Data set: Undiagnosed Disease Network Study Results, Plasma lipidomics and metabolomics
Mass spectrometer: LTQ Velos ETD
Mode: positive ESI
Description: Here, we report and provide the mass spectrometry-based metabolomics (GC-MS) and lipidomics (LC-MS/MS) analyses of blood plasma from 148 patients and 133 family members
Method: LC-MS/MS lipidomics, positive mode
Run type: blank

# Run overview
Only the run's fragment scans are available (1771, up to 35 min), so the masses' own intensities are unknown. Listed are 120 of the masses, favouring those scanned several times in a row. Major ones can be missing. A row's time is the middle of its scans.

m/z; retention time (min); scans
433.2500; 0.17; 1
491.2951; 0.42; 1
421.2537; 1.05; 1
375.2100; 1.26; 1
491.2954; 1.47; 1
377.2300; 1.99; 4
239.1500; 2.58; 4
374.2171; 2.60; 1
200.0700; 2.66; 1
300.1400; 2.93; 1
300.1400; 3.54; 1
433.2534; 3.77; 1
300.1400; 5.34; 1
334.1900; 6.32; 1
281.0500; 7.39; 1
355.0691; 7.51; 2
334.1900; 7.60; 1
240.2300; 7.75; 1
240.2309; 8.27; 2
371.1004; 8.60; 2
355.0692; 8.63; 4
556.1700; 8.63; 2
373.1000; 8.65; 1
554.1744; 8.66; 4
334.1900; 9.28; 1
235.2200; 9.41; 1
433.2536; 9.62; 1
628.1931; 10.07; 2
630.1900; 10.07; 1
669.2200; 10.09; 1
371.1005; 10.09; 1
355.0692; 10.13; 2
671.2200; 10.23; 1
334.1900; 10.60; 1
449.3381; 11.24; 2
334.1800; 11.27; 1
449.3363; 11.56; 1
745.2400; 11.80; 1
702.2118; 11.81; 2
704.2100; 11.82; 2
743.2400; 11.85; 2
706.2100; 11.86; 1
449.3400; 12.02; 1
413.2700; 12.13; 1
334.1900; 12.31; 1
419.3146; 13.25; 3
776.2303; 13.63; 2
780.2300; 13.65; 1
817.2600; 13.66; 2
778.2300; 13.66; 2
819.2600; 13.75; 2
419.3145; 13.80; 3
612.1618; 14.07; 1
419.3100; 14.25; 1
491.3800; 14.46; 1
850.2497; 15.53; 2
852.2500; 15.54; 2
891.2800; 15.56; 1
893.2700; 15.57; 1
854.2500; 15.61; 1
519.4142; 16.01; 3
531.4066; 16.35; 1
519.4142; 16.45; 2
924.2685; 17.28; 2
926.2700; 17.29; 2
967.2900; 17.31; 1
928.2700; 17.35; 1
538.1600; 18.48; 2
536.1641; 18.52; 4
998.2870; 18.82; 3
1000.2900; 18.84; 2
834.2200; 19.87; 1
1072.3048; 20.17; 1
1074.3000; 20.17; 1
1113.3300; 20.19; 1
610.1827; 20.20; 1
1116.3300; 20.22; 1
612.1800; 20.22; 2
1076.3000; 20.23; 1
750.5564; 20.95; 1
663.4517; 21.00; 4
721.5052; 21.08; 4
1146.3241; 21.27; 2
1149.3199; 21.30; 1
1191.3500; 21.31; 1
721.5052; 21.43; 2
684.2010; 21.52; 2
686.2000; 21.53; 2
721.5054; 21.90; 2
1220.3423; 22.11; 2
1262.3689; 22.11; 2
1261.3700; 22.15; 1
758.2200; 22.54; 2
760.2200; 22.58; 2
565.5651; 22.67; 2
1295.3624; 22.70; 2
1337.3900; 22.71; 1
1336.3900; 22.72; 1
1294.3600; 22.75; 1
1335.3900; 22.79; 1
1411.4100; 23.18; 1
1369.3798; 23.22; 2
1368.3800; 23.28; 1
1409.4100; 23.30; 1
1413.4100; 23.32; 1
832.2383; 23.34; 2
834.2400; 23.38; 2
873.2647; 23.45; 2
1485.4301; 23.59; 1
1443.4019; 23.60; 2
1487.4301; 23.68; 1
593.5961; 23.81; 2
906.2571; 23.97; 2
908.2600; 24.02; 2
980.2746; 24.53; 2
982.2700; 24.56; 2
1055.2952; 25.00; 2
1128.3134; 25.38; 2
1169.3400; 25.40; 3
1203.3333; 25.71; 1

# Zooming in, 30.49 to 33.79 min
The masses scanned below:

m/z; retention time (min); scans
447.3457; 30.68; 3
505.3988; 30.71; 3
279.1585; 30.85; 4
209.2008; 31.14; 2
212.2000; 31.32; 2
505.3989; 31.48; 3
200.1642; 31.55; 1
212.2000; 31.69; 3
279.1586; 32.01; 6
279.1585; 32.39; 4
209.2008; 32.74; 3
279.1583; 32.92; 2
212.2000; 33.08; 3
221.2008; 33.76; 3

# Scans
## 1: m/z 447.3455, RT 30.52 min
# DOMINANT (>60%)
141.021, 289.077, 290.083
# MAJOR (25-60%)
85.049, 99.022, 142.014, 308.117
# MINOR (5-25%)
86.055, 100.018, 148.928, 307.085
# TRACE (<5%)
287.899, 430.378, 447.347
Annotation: Ion formula probably C28H47O4+. This scan alone may not settle the call. Some main peaks are unassigned, so the spectrum may be mixed.

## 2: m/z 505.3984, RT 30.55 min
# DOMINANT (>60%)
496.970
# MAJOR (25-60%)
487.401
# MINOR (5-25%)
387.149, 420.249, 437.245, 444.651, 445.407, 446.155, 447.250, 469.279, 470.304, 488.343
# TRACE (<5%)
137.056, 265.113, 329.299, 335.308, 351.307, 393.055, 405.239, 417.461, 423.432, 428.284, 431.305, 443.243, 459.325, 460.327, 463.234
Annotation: Ion formula probably C30H53N2O4+. This scan alone may not settle the call. Some main peaks are unassigned, so the spectrum may be mixed.

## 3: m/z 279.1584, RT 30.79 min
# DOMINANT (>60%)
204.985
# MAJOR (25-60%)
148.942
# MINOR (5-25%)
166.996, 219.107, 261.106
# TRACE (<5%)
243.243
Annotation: Composition C16H23O4+; not identified further. This scan alone may not settle the call. Some main peaks are unassigned, so the spectrum may be mixed.

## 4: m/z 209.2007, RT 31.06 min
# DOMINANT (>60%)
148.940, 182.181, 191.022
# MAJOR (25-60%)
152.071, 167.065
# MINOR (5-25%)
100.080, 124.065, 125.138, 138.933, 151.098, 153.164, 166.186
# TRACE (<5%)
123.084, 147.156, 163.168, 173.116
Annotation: By mass alone: 153.164 C11H21+.

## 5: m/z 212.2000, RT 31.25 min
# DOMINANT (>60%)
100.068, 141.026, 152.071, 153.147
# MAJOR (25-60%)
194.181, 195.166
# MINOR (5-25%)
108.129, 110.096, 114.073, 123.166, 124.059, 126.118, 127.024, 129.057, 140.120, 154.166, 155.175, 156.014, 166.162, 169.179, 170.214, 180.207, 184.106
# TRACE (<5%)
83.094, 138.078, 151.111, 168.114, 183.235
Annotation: Ion formula probably C13H26NO+. This scan alone may not settle the call. Some main peaks are unassigned, so the spectrum may be mixed.

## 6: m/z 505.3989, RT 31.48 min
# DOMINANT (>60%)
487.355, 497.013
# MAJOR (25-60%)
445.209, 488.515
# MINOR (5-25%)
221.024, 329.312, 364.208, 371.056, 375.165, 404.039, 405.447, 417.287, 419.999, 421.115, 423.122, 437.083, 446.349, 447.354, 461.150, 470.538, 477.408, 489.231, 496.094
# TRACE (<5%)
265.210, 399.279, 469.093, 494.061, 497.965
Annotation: Ion formula probably C30H53N2O4+. This scan alone may not settle the call. Some main peaks are unassigned, so the spectrum may be mixed.

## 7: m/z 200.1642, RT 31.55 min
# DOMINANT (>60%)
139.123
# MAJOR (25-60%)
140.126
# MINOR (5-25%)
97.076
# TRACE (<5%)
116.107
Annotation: Ion formula probably C11H22NO2+. This spectrum alone may not be enough to confirm it.

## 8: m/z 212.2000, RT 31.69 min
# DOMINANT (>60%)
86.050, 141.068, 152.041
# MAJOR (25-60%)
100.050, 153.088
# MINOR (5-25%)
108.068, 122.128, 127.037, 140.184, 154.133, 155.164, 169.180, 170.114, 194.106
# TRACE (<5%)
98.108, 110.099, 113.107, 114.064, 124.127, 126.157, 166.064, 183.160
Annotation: Ion formula probably C13H26NO+. This scan alone may not settle the call. Some main peaks are unassigned, so the spectrum may be mixed.

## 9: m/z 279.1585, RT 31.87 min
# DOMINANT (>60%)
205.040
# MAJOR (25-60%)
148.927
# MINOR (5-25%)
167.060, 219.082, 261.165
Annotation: Composition C16H23O4+; not identified further. This scan alone may not settle the call. Some main peaks are unassigned, so the spectrum may be mixed.

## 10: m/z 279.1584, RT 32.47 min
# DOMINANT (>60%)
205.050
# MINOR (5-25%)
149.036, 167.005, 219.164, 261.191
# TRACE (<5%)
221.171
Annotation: Composition C16H23O4+; not identified further. This scan alone may not settle the call. Some main peaks are unassigned, so the spectrum may be mixed.

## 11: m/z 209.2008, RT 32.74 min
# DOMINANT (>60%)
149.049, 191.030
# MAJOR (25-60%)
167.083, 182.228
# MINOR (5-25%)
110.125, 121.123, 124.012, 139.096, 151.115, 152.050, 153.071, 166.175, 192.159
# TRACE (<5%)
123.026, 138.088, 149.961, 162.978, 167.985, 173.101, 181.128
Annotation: Reads as siloxane background ion. This scan alone may not settle the call.

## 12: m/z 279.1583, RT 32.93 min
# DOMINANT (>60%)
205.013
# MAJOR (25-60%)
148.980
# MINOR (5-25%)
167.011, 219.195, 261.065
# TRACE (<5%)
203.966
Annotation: Composition C16H23O4+; not identified further. This scan alone may not settle the call. Some main peaks are unassigned, so the spectrum may be mixed.

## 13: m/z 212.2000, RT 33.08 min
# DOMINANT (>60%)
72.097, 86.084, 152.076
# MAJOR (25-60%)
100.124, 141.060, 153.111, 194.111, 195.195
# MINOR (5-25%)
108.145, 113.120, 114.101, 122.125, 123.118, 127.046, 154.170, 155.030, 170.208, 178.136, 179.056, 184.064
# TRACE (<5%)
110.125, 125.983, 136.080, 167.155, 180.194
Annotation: Ion formula probably C13H26NO+. This scan alone may not settle the call. Some main peaks are unassigned, so the spectrum may be mixed.

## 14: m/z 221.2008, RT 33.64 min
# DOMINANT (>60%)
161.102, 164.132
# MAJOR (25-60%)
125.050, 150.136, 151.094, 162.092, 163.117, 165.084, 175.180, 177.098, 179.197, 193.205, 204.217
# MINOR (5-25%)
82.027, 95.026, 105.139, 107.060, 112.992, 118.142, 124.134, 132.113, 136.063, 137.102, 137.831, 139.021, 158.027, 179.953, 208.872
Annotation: Precursor loses CO to 193.205. By mass alone: 107.060 C6H7N2+.

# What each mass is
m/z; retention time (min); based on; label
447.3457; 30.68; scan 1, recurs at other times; tentatively C28H47O4+ (the spectrum may be mixed) (perhaps background, or a peak's tail)
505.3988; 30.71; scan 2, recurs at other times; tentatively C30H53N2O4+ (the spectrum may be mixed) (perhaps background, or a peak's tail)
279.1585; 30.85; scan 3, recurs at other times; probably C16H23O4+ (the spectrum may be mixed) (perhaps background, or a peak's tail)
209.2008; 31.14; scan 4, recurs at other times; unknown (perhaps background, or a peak's tail)
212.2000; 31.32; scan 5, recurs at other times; tentatively C13H26NO+ (the spectrum may be mixed) (perhaps background, or a peak's tail)
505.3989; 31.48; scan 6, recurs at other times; tentatively C30H53N2O4+ (the spectrum may be mixed) (perhaps background, or a peak's tail)
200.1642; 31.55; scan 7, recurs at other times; tentatively C11H22NO2+ (perhaps background, or a peak's tail)
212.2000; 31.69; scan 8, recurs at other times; tentatively C13H26NO+ (the spectrum may be mixed) (perhaps background, or a peak's tail)
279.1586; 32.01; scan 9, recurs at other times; probably C16H23O4+ (the spectrum may be mixed) (perhaps background, or a peak's tail)
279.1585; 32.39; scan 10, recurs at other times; probably C16H23O4+ (the spectrum may be mixed) (perhaps background, or a peak's tail)
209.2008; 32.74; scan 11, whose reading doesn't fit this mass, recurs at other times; unknown (perhaps background, or a peak's tail)
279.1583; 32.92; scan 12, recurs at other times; probably C16H23O4+ (the spectrum may be mixed) (perhaps background, or a peak's tail)
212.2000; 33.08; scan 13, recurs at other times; tentatively C13H26NO+ (the spectrum may be mixed) (perhaps background, or a peak's tail)
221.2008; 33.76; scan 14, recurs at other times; unknown (perhaps background, or a peak's tail)